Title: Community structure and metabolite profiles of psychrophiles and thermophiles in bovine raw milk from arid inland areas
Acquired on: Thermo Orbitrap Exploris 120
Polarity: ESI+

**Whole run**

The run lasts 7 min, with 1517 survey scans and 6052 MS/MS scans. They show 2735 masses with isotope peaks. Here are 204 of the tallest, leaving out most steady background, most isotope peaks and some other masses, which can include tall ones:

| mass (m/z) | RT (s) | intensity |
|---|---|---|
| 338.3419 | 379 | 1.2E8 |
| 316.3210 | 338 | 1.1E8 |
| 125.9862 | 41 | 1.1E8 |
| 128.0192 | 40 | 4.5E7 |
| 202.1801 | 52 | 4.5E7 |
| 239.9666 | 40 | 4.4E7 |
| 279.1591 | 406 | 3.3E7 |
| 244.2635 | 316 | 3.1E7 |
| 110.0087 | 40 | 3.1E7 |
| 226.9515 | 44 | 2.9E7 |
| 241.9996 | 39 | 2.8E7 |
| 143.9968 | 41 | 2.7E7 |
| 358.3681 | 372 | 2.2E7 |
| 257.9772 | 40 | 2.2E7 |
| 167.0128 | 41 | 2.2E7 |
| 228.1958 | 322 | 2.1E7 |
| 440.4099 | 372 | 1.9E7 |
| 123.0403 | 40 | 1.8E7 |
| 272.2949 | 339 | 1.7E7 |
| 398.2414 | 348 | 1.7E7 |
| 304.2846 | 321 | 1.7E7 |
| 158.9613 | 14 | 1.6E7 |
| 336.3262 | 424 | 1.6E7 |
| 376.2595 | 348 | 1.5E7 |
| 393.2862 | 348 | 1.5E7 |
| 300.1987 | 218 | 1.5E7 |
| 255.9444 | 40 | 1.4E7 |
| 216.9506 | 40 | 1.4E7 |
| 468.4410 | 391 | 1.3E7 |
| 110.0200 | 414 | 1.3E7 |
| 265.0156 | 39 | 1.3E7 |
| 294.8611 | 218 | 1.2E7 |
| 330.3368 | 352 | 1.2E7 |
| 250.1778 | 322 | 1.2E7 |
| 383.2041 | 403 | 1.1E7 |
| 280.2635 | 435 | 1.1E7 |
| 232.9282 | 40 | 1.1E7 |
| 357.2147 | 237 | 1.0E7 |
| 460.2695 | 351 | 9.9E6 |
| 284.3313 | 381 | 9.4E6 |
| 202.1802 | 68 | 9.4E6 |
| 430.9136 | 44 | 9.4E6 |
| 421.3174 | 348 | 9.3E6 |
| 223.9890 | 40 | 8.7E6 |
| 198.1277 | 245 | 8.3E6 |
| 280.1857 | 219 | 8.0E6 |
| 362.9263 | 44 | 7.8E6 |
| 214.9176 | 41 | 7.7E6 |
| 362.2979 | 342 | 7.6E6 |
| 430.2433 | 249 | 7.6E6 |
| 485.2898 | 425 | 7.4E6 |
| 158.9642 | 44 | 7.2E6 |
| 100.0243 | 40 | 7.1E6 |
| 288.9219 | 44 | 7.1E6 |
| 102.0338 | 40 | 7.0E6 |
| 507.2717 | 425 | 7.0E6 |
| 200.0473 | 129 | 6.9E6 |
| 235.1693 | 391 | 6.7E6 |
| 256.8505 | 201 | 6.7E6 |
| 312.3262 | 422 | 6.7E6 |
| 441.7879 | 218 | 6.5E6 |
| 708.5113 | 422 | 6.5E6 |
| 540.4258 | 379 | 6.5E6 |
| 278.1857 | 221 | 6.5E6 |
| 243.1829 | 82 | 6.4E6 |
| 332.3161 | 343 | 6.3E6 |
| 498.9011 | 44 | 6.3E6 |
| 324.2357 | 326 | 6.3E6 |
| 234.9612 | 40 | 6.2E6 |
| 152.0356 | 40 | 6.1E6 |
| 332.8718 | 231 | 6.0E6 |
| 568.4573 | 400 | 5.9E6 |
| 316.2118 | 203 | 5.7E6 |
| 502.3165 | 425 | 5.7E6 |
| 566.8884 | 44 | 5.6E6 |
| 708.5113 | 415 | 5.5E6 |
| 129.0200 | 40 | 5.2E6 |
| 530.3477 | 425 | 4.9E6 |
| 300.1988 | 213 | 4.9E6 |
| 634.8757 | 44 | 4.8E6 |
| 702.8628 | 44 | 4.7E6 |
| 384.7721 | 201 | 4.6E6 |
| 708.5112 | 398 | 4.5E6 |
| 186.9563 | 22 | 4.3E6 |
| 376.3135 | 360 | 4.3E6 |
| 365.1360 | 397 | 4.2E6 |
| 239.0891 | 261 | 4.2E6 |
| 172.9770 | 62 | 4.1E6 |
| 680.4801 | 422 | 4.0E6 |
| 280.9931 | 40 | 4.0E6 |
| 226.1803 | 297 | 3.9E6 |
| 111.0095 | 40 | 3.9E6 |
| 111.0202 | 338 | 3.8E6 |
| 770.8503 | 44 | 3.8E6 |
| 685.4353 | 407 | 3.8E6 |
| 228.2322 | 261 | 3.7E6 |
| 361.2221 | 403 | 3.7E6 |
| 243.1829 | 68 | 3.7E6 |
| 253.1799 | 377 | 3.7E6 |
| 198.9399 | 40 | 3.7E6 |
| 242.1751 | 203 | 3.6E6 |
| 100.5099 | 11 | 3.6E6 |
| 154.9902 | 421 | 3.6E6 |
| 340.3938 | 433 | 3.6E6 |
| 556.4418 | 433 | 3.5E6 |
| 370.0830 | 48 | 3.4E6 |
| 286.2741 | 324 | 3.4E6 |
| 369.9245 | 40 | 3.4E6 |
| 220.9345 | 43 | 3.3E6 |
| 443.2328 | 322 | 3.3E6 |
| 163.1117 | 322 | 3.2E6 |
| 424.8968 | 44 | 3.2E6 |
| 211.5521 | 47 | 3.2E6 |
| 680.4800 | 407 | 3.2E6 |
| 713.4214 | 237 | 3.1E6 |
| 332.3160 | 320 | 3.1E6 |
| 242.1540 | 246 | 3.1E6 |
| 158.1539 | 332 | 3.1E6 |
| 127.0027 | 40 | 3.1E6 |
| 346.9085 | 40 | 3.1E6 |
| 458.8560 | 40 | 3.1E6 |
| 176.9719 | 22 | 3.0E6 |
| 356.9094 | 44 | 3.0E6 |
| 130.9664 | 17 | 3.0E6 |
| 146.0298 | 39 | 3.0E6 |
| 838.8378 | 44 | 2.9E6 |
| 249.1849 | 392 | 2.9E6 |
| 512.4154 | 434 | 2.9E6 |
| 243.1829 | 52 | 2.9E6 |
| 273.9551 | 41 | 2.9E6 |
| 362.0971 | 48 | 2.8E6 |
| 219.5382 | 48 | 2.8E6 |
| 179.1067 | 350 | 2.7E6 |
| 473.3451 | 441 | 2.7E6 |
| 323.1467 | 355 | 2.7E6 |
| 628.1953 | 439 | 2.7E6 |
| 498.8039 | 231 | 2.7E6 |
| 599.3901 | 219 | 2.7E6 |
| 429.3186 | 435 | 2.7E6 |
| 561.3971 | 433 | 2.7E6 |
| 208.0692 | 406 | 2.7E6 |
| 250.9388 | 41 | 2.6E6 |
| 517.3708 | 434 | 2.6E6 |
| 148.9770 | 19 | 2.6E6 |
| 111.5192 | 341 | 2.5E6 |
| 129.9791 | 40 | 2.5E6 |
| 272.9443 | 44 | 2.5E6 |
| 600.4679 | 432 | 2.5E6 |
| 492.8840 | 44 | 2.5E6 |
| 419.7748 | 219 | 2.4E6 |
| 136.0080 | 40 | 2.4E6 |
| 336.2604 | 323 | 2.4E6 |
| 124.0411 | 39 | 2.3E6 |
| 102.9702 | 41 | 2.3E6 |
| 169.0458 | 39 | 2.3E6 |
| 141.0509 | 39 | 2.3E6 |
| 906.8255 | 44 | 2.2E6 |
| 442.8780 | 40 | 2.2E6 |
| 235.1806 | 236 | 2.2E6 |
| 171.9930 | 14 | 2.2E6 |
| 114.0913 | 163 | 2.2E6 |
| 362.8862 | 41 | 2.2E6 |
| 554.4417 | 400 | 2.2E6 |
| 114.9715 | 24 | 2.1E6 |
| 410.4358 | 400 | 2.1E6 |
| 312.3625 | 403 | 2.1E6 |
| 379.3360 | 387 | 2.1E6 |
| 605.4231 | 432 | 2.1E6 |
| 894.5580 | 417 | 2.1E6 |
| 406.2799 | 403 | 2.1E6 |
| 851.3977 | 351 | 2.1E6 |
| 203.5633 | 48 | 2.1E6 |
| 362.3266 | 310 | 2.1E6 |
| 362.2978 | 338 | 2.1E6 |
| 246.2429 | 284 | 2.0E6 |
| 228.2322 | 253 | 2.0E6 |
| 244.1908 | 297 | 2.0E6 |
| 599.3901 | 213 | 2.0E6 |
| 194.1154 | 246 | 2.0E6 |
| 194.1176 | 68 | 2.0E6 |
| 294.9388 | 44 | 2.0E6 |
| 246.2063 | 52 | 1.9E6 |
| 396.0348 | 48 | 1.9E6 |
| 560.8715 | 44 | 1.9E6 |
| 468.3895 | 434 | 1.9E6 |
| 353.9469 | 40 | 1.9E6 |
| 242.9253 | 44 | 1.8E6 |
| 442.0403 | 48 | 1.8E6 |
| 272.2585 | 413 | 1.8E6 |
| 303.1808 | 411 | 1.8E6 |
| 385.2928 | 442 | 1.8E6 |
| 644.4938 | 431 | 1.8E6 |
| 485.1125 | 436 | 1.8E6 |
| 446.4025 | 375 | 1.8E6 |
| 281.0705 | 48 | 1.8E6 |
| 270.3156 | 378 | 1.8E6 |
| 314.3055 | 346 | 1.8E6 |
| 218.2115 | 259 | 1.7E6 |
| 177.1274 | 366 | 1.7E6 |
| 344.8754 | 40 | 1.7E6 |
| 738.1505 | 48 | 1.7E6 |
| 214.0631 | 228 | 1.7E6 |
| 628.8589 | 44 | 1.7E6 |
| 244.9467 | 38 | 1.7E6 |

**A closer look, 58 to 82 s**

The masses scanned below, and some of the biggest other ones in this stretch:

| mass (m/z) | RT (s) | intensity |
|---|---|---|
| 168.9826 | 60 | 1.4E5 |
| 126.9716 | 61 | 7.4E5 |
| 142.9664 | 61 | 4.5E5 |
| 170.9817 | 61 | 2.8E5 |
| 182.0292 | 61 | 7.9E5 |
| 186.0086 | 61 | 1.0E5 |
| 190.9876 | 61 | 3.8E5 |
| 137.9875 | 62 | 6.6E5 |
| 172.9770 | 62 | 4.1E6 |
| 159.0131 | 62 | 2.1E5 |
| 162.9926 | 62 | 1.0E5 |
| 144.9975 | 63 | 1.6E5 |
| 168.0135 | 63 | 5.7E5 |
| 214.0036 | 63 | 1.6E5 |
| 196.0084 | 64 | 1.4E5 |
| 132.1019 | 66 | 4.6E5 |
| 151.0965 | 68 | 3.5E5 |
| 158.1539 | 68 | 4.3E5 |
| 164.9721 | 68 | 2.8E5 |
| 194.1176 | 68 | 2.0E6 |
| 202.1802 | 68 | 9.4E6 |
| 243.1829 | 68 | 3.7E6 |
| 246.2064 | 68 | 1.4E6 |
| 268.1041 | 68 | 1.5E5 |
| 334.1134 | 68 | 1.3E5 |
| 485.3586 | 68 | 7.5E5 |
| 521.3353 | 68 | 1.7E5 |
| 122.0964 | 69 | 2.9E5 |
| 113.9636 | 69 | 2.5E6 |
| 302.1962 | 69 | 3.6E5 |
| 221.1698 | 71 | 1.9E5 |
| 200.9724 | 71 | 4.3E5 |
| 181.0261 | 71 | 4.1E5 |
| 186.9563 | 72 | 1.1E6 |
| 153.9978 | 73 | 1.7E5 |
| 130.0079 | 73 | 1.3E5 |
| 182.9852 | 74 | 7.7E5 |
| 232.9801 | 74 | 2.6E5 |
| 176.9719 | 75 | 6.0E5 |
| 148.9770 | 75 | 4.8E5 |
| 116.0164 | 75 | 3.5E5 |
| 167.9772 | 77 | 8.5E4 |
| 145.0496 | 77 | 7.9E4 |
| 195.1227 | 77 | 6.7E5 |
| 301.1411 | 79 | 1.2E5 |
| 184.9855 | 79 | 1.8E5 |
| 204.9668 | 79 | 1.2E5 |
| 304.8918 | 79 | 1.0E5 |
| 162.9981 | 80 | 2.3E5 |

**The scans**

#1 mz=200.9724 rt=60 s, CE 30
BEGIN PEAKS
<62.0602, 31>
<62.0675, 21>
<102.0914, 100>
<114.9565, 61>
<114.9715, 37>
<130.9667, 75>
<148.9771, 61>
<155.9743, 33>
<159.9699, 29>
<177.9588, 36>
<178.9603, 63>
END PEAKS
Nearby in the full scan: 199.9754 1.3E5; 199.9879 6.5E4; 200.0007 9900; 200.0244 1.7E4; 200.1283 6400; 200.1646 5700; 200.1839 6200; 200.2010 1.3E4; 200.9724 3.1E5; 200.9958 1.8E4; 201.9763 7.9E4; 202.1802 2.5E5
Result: Likely inorganic or metal-containing ion. Confidence 0.80.

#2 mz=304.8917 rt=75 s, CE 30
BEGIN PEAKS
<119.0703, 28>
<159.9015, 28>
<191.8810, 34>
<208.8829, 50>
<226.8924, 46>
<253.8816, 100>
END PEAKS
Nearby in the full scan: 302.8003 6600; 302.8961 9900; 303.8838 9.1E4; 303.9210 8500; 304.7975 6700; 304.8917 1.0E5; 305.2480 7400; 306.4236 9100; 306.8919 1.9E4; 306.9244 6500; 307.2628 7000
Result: Likely inorganic or metal-containing ion. Confidence 0.80.

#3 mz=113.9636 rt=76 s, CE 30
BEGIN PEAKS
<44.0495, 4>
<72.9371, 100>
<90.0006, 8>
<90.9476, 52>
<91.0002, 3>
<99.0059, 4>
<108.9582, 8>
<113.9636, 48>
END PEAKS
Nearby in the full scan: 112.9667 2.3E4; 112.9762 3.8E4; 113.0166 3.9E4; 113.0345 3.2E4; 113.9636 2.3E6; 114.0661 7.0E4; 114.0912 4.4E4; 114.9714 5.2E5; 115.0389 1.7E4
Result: Probably not a sample metabolite as such: iron adduct ion, FeC2H4NO+. Confidence 0.97.

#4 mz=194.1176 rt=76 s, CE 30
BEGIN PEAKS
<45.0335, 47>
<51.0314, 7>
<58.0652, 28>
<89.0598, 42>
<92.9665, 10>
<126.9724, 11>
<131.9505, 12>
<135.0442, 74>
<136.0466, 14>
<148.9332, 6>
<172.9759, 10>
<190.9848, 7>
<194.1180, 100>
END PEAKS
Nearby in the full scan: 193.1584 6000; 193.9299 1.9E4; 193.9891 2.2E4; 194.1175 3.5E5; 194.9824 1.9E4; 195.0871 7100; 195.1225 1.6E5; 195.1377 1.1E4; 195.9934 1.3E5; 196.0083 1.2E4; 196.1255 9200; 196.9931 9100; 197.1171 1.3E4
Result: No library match. No formula scored well. Losses from the precursor: C3H9N to 135.0442. Small ions: 89.0598 C4H9O2+, 58.0652 C3H8N+, 45.0335 C2H5O+. Often a marker: 89.0598 (polyethylene glycol unit); isomers are possible.

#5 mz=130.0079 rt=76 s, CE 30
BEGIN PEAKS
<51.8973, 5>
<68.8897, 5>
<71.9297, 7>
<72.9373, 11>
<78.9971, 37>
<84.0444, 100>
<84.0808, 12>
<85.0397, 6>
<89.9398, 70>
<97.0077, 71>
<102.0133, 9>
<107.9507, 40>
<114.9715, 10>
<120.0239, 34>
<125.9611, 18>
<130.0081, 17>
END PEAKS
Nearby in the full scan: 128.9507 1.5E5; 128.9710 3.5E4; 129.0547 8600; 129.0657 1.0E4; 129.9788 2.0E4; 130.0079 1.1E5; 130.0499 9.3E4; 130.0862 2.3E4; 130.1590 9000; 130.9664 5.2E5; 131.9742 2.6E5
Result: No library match. No formula scored well. The spectrum may be mixed.

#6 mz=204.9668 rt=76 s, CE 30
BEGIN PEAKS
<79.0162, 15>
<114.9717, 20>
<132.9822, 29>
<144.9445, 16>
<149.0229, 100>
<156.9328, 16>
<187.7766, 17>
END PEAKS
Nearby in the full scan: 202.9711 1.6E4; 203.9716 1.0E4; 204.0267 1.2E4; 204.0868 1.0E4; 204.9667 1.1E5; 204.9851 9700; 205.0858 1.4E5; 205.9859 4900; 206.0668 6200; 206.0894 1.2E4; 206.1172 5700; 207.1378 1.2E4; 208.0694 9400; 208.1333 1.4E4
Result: Likely inorganic or metal-containing ion. This scan alone may not settle the call. Confidence 0.78. The spectrum may be mixed.

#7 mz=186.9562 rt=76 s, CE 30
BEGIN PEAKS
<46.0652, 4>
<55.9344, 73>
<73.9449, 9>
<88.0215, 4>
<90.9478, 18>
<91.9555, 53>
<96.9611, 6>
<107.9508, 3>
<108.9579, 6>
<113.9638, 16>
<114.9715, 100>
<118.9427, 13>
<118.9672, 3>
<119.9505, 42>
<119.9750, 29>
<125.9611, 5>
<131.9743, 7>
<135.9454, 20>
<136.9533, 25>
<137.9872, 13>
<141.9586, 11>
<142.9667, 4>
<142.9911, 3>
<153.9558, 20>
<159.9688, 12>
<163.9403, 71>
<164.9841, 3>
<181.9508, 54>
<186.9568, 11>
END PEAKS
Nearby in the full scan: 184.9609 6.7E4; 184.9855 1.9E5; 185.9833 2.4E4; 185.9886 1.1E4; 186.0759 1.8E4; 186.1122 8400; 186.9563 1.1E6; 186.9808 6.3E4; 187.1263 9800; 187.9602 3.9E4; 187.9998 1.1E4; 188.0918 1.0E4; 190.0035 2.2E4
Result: Likely inorganic or metal-containing ion. Confidence 0.80.

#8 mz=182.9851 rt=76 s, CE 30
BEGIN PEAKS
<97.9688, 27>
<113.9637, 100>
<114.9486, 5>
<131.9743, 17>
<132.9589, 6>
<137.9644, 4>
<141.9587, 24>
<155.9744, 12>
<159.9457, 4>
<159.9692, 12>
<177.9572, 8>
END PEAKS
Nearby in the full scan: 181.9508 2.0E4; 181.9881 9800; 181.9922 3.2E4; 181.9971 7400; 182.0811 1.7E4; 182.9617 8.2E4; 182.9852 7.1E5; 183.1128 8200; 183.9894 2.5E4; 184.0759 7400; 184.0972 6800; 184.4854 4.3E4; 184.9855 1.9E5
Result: Likely inorganic or metal-containing ion. Confidence 0.80.

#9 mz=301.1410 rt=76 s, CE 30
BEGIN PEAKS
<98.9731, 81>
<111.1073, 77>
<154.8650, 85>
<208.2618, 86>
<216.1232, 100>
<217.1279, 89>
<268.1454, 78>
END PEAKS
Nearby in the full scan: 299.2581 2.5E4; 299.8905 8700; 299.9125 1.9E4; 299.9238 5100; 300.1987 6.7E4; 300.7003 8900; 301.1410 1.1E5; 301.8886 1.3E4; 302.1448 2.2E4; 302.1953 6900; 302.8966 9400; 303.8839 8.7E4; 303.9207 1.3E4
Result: The ion is C16H22NaO4+. This ion alone may not settle the call. Some main peaks are unassigned, so the spectrum may be mixed.

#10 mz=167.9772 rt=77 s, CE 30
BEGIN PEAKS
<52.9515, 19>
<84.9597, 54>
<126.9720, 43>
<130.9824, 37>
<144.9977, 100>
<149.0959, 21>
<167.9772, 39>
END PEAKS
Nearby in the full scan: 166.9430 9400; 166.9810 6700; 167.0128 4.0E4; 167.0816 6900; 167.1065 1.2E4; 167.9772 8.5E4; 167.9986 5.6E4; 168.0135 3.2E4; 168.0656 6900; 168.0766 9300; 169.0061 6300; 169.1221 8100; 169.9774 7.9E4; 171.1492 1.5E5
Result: Likely inorganic or metal-containing ion. Confidence 0.65. The spectrum may be mixed.

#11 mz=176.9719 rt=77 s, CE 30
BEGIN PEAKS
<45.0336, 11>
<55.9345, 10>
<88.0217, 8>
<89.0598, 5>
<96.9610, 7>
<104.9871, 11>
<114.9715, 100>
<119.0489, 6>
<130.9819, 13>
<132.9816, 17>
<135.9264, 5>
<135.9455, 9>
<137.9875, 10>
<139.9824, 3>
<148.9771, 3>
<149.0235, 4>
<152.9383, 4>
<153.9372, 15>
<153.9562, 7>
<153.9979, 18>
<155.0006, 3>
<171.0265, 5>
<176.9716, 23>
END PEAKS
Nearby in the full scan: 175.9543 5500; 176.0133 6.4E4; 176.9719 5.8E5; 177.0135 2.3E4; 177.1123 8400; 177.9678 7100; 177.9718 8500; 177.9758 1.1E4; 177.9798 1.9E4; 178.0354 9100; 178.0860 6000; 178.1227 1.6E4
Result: Likely inorganic or metal-containing ion. Confidence 0.80.

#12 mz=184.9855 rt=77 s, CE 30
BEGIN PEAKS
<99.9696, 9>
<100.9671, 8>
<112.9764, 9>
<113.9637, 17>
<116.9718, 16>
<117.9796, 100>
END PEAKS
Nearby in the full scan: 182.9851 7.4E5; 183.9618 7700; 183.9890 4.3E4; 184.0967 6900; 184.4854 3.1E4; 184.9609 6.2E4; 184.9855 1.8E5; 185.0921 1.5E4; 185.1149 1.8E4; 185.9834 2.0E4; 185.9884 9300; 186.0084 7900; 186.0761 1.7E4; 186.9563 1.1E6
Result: Likely inorganic or metal-containing ion. Confidence 0.80.

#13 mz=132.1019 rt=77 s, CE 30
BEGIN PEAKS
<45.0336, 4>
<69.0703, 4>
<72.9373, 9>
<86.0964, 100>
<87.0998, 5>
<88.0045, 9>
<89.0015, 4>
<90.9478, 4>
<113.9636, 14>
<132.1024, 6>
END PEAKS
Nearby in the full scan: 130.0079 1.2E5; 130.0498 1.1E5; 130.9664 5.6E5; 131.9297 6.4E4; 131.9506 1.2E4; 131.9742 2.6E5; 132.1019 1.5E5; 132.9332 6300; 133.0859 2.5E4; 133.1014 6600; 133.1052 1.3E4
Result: [M+H]+ of C6H13NO2; a weak lead is Isoleucine, CCC(C)C(N)C(=O)O or something close to it. Confidence 0.60. Class: Carboxylic acids and derivatives. The spectrum may be mixed.
Peaks:
- 69.0703 = C5H9+ (CH5NO2 lost)
- 86.0964 = C5H12N+ (CH2O2 lost)
- 132.1024 = precursor

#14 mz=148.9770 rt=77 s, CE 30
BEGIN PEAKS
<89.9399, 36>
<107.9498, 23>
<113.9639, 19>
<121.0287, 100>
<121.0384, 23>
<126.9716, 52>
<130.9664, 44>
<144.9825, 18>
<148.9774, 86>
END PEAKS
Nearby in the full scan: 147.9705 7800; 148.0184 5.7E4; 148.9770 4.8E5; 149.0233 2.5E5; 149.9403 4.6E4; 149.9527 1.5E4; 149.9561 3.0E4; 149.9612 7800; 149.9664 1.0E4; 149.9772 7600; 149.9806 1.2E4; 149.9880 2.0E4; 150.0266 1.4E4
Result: Probably not a sample metabolite as such: iron adduct ion, FeC3H6N2Na+. This scan alone may not settle the call. Confidence 0.94.

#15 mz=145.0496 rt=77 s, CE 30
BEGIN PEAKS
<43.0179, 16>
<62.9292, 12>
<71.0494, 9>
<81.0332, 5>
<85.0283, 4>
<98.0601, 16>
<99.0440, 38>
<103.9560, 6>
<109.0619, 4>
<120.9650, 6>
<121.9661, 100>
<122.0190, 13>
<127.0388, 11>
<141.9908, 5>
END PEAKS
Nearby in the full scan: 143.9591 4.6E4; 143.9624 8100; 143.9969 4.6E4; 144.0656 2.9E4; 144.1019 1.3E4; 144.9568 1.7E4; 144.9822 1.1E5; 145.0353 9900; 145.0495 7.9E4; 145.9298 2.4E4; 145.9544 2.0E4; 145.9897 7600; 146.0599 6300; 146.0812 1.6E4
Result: The ion is C6H9O4+. Some main peaks are unassigned, so the spectrum may be mixed. The spectrum may be mixed.

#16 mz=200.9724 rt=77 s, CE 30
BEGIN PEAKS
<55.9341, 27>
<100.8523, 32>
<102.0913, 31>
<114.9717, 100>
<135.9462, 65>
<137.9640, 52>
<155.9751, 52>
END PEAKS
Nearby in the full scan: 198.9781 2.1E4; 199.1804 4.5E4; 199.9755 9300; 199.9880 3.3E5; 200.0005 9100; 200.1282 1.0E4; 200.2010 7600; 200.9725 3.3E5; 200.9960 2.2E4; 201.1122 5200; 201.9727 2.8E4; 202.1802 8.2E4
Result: Likely inorganic or metal-containing ion. Confidence 0.80.

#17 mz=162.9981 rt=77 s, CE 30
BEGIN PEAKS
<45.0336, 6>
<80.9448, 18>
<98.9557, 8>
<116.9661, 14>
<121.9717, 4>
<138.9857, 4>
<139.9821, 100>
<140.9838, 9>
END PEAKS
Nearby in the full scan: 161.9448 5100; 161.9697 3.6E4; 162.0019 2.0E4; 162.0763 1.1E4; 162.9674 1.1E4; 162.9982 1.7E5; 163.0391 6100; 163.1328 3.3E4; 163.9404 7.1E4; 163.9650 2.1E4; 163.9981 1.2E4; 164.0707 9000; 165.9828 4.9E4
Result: Likely inorganic or metal-containing ion. Confidence 0.80.

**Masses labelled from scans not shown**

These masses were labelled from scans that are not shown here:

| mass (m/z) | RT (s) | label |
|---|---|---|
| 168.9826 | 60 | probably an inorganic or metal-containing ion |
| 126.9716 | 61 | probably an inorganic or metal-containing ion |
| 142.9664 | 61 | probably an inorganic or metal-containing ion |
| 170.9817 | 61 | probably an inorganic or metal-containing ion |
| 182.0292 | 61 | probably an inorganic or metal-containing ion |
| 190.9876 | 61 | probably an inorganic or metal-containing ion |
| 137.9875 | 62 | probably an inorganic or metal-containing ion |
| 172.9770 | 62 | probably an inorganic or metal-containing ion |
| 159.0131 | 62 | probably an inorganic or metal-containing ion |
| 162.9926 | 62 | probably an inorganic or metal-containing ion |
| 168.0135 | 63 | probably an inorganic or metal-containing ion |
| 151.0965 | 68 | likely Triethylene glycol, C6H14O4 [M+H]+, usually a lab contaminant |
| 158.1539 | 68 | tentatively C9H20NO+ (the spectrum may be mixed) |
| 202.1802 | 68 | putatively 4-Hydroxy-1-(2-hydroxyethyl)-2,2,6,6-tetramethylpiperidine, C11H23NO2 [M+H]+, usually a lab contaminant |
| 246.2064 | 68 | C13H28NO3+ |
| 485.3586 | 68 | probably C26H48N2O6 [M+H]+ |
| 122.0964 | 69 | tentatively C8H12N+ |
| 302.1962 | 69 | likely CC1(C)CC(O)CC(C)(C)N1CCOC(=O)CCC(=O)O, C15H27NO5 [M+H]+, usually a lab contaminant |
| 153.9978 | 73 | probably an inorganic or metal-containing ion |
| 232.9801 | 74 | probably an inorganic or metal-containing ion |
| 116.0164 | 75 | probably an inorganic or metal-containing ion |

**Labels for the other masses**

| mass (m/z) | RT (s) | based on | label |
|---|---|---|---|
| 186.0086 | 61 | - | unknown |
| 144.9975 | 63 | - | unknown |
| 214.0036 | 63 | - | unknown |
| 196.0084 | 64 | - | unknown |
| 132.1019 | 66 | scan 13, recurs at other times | tentatively Isoleucine or an isomer, C6H13NO2 [M+H]+ (the spectrum may be mixed) (perhaps background, or a peak's tail) |
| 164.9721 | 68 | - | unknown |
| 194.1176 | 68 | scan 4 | unknown |
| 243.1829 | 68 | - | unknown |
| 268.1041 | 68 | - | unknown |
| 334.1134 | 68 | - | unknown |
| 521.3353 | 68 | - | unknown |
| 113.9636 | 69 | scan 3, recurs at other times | probably an iron adduct ion (perhaps background, or a peak's tail) |
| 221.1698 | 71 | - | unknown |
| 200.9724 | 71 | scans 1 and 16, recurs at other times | probably an inorganic or metal-containing ion (perhaps background, or a peak's tail) |
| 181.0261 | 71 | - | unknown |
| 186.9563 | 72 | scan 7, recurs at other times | probably an inorganic or metal-containing ion (perhaps background, or a peak's tail) |
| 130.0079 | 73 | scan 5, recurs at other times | unknown (perhaps background, or a peak's tail) |
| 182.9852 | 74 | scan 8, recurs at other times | probably an inorganic or metal-containing ion (perhaps background, or a peak's tail) |
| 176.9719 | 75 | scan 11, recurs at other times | probably an inorganic or metal-containing ion (perhaps background, or a peak's tail) |
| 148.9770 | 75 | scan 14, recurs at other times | probably an iron adduct ion (perhaps background, or a peak's tail) |
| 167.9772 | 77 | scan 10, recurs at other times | probably an inorganic or metal-containing ion (perhaps background, or a peak's tail) |
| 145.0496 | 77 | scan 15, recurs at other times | probably C6H9O4+ (the spectrum may be mixed) (perhaps background, or a peak's tail) |
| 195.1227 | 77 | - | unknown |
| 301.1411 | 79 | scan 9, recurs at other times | probably C16H22NaO4+ (the spectrum may be mixed) (perhaps background, or a peak's tail) |
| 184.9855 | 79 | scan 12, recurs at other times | probably an inorganic or metal-containing ion (perhaps background, or a peak's tail) |
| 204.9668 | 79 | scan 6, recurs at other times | probably an inorganic or metal-containing ion (perhaps background, or a peak's tail) |
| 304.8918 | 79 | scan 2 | probably an inorganic or metal-containing ion |
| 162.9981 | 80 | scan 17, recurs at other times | probably an inorganic or metal-containing ion (perhaps background, or a peak's tail) |